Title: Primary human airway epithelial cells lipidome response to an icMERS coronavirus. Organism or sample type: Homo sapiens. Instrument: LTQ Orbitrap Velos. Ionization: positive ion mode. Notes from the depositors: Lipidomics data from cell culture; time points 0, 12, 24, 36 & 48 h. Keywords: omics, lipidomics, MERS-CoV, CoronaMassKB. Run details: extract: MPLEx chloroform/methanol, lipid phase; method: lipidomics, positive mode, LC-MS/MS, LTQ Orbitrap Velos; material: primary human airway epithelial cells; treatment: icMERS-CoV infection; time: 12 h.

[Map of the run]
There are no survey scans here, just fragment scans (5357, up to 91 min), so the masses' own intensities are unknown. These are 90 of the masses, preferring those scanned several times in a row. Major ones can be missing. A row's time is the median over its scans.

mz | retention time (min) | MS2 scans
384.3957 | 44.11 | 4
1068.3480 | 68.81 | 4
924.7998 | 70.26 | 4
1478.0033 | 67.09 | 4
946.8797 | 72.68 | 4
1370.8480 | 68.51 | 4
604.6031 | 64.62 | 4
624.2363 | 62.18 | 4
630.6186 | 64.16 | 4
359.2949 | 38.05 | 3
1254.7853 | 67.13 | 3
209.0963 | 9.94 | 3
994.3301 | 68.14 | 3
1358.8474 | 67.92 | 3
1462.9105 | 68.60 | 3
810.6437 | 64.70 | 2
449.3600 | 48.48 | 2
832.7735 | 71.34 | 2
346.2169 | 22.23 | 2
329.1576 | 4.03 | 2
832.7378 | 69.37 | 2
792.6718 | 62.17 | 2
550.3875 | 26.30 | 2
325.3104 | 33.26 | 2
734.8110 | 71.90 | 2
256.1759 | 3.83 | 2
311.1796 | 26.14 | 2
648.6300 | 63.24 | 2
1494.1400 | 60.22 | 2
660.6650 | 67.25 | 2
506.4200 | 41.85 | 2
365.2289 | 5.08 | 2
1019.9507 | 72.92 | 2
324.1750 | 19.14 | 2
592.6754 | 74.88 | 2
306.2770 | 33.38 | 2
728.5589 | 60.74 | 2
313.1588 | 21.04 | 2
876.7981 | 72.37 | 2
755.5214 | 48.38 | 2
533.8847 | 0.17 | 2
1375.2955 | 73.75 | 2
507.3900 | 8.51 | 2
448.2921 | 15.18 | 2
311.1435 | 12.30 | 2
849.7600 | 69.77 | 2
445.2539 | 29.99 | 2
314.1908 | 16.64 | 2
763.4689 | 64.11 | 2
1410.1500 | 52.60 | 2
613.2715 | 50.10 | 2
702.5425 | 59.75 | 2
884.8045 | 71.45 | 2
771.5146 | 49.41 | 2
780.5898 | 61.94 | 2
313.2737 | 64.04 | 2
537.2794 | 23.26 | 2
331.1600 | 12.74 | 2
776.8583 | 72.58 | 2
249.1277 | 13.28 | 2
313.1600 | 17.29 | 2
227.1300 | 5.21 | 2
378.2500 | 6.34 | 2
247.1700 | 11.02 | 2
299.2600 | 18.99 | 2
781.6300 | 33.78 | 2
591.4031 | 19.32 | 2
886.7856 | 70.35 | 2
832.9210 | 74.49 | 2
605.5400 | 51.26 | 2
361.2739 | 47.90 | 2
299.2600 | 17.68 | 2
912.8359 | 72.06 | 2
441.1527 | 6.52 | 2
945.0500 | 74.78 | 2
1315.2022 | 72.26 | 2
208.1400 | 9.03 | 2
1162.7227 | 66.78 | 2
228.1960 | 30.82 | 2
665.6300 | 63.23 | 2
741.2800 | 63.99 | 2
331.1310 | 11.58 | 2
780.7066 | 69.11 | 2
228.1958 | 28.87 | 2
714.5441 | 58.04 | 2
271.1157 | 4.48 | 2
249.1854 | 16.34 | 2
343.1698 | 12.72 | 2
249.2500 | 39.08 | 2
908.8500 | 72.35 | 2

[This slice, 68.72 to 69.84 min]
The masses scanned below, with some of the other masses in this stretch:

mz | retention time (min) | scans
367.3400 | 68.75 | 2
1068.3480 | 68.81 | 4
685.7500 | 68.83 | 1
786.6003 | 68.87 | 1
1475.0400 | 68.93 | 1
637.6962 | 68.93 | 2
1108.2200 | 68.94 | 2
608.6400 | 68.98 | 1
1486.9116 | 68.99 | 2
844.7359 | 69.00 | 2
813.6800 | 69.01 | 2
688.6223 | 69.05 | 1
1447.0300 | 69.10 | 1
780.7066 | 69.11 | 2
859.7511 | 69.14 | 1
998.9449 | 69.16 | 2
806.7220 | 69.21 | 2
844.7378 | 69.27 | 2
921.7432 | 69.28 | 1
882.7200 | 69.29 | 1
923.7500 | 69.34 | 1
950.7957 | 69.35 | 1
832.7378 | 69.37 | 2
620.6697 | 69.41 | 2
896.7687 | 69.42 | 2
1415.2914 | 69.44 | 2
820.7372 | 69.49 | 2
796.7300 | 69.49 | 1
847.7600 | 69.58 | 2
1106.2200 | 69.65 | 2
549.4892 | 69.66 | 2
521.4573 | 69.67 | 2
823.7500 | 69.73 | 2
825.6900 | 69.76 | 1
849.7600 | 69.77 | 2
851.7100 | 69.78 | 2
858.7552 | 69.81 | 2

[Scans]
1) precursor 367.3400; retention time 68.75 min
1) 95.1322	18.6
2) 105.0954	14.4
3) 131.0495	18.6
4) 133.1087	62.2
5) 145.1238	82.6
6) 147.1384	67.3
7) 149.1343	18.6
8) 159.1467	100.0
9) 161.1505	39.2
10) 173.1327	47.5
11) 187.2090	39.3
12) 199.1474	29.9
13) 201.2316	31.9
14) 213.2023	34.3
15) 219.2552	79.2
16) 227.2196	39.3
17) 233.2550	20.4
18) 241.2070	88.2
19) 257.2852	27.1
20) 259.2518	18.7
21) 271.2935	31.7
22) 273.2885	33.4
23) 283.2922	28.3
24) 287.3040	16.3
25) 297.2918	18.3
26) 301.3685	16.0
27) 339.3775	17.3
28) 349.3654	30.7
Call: Fragments with one fitting formula: 147.1384 C8H19O2+. No formula scored well. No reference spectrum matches.

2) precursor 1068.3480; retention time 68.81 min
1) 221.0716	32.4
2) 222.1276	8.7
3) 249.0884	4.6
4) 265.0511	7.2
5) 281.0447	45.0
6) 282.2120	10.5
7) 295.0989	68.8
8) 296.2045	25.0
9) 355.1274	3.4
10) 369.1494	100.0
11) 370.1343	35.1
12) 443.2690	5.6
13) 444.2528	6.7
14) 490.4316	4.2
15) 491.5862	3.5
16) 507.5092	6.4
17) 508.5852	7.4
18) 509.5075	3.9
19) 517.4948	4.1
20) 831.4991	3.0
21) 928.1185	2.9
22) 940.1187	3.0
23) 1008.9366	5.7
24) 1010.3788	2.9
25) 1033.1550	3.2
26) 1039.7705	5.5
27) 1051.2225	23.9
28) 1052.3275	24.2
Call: Reads as siloxane background ion. A better scan would help confirm this.

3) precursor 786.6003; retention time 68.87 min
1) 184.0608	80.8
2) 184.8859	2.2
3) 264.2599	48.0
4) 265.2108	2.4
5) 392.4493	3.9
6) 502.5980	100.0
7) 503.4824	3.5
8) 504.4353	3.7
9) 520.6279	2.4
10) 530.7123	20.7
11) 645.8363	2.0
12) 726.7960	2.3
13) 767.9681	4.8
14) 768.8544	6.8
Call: Best ion formula, uncertain: C44H85NO8P+.

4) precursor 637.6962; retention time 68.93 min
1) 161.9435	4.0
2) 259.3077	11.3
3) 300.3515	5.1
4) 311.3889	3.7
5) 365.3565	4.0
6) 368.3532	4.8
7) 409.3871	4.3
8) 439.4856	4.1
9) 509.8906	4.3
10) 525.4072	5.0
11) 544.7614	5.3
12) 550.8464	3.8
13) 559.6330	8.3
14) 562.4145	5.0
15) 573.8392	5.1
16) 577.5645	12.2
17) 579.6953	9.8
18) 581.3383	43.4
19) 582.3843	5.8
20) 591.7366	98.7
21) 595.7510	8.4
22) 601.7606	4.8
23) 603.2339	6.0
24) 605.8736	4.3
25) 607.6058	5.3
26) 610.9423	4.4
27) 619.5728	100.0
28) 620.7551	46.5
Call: Reads as inorganic or metal-containing ion.

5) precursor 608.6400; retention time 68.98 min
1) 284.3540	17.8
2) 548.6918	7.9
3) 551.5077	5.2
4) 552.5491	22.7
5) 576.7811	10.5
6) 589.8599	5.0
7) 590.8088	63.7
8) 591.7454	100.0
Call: Reads as inorganic or metal-containing ion.

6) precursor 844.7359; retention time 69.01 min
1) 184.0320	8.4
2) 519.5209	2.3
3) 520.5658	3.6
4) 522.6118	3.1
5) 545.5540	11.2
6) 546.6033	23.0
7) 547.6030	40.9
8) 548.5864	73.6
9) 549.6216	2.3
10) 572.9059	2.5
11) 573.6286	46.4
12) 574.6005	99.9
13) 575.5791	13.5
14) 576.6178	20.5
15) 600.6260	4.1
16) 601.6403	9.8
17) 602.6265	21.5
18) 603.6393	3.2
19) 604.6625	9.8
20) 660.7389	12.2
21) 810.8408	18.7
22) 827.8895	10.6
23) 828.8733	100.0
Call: Best ion formula, uncertain: C53H98NO6+. A better scan would help confirm this.

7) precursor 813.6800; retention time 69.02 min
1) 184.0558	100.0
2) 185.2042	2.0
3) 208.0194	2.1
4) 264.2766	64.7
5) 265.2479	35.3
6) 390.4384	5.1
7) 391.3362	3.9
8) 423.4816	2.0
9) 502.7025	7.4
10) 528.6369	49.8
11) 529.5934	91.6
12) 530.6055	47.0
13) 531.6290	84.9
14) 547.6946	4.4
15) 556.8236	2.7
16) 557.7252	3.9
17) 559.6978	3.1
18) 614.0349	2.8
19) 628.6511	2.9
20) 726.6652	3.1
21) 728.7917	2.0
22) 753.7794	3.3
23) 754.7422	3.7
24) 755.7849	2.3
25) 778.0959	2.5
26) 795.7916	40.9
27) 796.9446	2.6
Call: The ion is C47H94N2O6P+. A better scan would help confirm this.

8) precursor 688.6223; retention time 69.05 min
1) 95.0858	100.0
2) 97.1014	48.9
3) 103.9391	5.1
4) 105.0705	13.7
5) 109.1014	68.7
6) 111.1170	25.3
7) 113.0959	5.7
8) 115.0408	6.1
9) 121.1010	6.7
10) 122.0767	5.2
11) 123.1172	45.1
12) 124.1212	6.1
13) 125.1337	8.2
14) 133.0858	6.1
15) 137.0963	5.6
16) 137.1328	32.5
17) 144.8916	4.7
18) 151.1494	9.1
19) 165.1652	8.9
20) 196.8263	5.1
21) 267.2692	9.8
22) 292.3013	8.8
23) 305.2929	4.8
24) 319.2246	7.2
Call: Best ion formula, uncertain: C44H82NO4+.
Annotated peaks:
95.0858 = C7H11+
97.1014 = C7H13+
105.0705 = C8H9+
109.1014 = C8H13+
111.1170 = C8H15+
113.0959 = C7H13O+
121.1010 = C9H13+
123.1172 = C9H15+
137.0963 = C9H13O+
137.1328 = C10H17+
267.2692 = C18H35O+
292.3013 = C20H38N+

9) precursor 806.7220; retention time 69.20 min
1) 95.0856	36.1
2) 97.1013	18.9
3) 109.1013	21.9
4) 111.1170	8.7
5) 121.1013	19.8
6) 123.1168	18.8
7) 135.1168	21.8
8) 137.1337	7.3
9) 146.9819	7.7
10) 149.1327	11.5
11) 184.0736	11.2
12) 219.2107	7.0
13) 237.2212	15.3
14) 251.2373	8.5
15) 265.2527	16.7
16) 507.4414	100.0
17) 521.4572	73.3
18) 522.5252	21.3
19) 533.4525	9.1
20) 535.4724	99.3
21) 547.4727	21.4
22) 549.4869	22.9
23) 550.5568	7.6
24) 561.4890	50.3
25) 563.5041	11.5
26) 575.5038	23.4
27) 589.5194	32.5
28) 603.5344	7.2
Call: The ion is C50H96NO6+. Class: Glycerolipids.
Annotated peaks:
95.0856 = C7H11+
97.1013 = C7H13+
109.1013 = C8H13+
111.1170 = C8H15+
121.1013 = C9H13+
123.1168 = C9H15+
135.1168 = C10H15+
149.1327 = C11H17+
219.2107 = C16H27+
237.2212 = C16H29O+
251.2373 = C17H31O+
265.2527 = C18H33O+
507.4414 = C32H59O4+
521.4572 = C33H61O4+
522.5252 = C34H68NO2+
535.4724 = C34H63O4+
547.4727 = C35H63O4+
549.4869 = C35H65O4+
550.5568 = C36H72NO2+
561.4890 = C36H65O4+
563.5041 = C36H67O4+
575.5038 = C37H67O4+
589.5194 = C38H69O4+
603.5344 = C39H71O4+

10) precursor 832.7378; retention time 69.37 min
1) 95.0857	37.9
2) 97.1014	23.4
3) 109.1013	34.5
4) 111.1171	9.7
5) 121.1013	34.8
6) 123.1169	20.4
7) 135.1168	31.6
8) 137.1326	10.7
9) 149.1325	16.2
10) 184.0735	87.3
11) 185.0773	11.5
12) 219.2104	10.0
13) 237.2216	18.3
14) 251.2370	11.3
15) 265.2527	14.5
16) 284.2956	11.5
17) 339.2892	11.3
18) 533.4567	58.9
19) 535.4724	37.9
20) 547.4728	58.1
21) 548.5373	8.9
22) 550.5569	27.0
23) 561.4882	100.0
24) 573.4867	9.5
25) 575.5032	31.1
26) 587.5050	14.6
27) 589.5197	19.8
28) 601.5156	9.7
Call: Level 4: C52H98NO6+.
Annotated peaks:
95.0857 = C7H11+
97.1014 = C7H13+
109.1013 = C8H13+
111.1171 = C8H15+
121.1013 = C9H13+
123.1169 = C9H15+
135.1168 = C10H15+
137.1326 = C10H17+
149.1325 = C11H17+
219.2104 = C16H27+
237.2216 = C16H29O+
251.2370 = C17H31O+
265.2527 = C18H33O+
284.2956 = C18H38NO+
339.2892 = C21H39O3+
533.4567 = C34H61O4+
535.4724 = C34H63O4+
547.4728 = C35H63O4+
550.5569 = C36H72NO2+
561.4882 = C36H65O4+
573.4867 = C37H65O4+
575.5032 = C37H67O4+
587.5050 = C38H67O4+
589.5197 = C38H69O4+

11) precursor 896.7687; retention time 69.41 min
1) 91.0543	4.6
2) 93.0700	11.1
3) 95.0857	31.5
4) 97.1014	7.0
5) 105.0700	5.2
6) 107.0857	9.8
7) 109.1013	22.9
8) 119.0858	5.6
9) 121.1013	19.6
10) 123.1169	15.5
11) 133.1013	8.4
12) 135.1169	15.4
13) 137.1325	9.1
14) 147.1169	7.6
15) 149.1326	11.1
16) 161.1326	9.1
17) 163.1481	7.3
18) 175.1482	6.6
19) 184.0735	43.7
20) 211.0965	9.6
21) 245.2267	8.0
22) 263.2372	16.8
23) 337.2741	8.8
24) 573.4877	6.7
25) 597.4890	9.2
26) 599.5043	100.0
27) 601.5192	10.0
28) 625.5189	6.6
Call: Level 3: TG 54:6 | C57H98O6 | [M+NH4]+. Only the total of carbons and double bonds is known.
Annotated peaks:
91.0543 = C7H7+
93.0700 = C7H9+
95.0857 = C7H11+
97.1014 = C7H13+
105.0700 = C8H9+
107.0857 = C8H11+
109.1013 = C8H13+
119.0858 = C9H11+
121.1013 = C9H13+
123.1169 = C9H15+
133.1013 = C10H13+
135.1169 = C10H15+
137.1325 = C10H17+
147.1169 = C11H15+
149.1326 = C11H17+
161.1326 = C12H17+
163.1481 = C12H19+
175.1482 = C13H19+
211.0965 = C11H15O4+
245.2267 = C18H29+
263.2372 = C18H31O+
337.2741 = C21H37O3+
573.4877 = C37H65O4+
597.4890 = C39H65O4+
599.5043 = C39H67O4+
601.5192 = C39H69O4+
625.5189 = C41H69O4+

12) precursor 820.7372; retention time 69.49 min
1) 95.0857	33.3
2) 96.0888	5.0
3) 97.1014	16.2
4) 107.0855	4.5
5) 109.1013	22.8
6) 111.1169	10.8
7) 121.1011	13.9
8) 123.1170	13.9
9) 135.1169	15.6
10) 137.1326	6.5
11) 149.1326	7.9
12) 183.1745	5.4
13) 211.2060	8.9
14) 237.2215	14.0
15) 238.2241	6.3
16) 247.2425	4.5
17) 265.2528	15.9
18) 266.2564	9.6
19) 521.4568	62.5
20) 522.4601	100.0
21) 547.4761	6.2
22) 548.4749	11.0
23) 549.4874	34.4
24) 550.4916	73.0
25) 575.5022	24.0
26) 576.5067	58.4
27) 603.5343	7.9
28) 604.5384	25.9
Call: [M+NH4]+ of TG 48:2, C51H94O6 (rule-based lipid annotation).
Annotated peaks:
95.0857 = C7H11+
97.1014 = C7H13+
107.0855 = C8H11+
109.1013 = C8H13+
111.1169 = C8H15+
121.1011 = C9H13+
123.1170 = C9H15+
135.1169 = C10H15+
137.1326 = C10H17+
149.1326 = C11H17+
183.1745 = C12H23O+
211.2060 = C14H27O+
237.2215 = C16H29O+
247.2425 = C18H31+
265.2528 = C18H33O+
521.4568 = C33H61O4+
549.4874 = C35H65O4+
575.5022 = C37H67O4+
603.5343 = C39H71O4+

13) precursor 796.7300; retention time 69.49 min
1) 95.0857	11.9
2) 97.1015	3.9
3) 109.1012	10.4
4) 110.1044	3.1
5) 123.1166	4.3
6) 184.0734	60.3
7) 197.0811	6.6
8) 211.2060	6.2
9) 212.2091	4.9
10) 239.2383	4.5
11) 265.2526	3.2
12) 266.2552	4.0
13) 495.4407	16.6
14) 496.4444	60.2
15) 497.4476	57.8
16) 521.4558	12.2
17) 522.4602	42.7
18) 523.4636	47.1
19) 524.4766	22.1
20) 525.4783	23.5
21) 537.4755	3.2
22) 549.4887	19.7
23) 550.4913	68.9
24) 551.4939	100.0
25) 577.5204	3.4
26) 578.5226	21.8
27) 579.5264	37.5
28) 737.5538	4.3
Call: Fragments with one fitting formula: 109.1012 C8H13+, 95.0857 C7H11+. No formula scored well. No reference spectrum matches.

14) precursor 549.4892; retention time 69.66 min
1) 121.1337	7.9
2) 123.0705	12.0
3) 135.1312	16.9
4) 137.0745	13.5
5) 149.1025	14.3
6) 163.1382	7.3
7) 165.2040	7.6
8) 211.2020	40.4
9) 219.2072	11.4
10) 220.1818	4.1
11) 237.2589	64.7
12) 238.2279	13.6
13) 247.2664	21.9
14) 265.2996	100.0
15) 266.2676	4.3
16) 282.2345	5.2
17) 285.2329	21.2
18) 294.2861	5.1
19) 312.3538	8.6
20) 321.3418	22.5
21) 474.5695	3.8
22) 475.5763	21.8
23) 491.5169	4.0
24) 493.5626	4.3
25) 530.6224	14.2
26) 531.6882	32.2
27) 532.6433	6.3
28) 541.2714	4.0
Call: The ion is C35H65O4+. A better scan would help confirm this.

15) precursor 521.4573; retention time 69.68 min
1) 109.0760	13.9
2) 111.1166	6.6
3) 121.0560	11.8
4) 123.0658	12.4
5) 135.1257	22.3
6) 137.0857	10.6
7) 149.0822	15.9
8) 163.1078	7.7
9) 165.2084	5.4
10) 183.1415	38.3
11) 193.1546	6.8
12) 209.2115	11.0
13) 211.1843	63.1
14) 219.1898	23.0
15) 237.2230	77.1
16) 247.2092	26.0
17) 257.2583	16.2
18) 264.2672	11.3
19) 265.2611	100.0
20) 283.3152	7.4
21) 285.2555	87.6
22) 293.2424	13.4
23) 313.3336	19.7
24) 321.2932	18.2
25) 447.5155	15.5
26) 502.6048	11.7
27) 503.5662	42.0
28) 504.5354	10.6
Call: The ion is C33H61O4+. A better scan would help confirm this.

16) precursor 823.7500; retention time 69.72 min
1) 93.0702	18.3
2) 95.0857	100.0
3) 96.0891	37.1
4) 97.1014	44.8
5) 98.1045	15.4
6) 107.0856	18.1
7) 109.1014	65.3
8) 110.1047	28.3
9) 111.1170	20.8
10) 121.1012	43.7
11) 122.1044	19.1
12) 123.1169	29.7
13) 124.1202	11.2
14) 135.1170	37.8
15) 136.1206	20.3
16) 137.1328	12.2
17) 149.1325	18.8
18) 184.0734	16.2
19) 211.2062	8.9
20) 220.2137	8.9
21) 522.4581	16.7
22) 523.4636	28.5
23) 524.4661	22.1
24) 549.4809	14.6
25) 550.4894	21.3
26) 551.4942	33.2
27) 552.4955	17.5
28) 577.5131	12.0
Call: Fragments with one fitting formula: 149.1325 C11H17+, 137.1328 C10H17+, 135.1170 C10H15+, 123.1169 C9H15+, 121.1012 C9H13+, 111.1170 C8H15+, 109.1014 C8H13+, 107.0856 C8H11+, 97.1014 C7H13+, 95.0857 C7H11+, 93.0702 C7H9+. No formula scored well. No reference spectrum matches. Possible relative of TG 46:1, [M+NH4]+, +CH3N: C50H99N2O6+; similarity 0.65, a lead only.

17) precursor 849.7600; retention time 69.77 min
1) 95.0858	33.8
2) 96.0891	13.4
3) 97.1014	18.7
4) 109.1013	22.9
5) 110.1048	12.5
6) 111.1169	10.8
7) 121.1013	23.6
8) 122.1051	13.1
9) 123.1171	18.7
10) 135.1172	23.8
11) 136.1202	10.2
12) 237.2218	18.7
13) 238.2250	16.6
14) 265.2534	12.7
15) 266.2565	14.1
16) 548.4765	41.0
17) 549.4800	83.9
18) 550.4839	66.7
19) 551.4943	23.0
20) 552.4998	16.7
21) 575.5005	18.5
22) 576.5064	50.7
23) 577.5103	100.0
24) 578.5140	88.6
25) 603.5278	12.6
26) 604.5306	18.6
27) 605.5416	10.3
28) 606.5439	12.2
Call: Fragments with one fitting formula: 135.1172 C10H15+, 123.1171 C9H15+, 121.1013 C9H13+, 111.1169 C8H15+, 109.1013 C8H13+, 97.1014 C7H13+, 95.0858 C7H11+. No formula scored well. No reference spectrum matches.

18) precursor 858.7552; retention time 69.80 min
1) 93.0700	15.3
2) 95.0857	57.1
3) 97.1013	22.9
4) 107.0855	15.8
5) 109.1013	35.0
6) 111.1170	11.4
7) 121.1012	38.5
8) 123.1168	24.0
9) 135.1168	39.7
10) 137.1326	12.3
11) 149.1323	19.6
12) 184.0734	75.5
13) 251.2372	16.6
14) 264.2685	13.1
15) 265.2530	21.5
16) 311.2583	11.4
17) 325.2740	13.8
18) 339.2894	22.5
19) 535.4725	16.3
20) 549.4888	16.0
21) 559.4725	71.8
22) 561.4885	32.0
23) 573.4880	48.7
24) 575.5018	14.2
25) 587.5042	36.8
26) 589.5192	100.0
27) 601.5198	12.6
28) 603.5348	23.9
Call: [M+NH4]+ of TG 51:4, C54H96O6 (rule-based lipid annotation).
Annotated peaks:
93.0700 = C7H9+
95.0857 = C7H11+
97.1013 = C7H13+
107.0855 = C8H11+
109.1013 = C8H13+
111.1170 = C8H15+
121.1012 = C9H13+
123.1168 = C9H15+
135.1168 = C10H15+
137.1326 = C10H17+
149.1323 = C11H17+
251.2372 = C17H31O+
264.2685 = C18H34N+
265.2530 = C18H33O+
311.2583 = C19H35O3+
325.2740 = C20H37O3+
339.2894 = C21H39O3+
535.4725 = C34H63O4+
549.4888 = C35H65O4+
559.4725 = C36H63O4+
561.4885 = C36H65O4+
573.4880 = C37H65O4+
575.5018 = C37H67O4+
587.5042 = C38H67O4+
589.5192 = C38H69O4+
601.5198 = C39H69O4+
603.5348 = C39H71O4+

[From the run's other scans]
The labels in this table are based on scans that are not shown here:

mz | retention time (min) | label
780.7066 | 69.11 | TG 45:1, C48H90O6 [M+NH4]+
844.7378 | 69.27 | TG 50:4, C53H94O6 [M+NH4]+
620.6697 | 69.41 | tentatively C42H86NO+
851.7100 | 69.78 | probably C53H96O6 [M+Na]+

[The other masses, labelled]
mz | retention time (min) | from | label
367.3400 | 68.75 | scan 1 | not assigned
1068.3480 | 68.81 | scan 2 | probably a siloxane background ion
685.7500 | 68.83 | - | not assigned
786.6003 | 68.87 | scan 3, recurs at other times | tentatively C44H85NO8P+ (perhaps background, or a peak's tail)
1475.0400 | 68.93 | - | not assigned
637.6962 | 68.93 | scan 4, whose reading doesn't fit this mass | not assigned
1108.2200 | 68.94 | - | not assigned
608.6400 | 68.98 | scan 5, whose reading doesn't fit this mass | not assigned
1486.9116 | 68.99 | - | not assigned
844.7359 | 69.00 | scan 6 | tentatively C53H98NO6+
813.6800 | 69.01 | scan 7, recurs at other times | probably C47H94N2O6P+ (perhaps background, or a peak's tail)
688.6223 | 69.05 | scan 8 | tentatively C44H82NO4+
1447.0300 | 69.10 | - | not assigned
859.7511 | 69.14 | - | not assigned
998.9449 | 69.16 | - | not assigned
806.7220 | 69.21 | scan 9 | C50H96NO6+
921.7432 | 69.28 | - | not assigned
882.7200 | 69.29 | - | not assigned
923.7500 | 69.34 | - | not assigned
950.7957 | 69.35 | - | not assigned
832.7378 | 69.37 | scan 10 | C52H98NO6+
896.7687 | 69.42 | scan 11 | TG 54:6, C57H98O6 [M+NH4]+
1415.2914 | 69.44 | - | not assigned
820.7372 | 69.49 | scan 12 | TG 48:2, C51H94O6 [M+NH4]+
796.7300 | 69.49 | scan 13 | not assigned
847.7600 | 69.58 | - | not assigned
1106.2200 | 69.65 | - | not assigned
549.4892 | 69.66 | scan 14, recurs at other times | probably C35H65O4+ (perhaps background, or a peak's tail)
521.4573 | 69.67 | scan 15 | probably C33H61O4+
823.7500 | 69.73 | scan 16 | not assigned
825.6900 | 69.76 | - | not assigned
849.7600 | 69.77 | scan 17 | not assigned
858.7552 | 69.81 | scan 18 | TG 51:4, C54H96O6 [M+NH4]+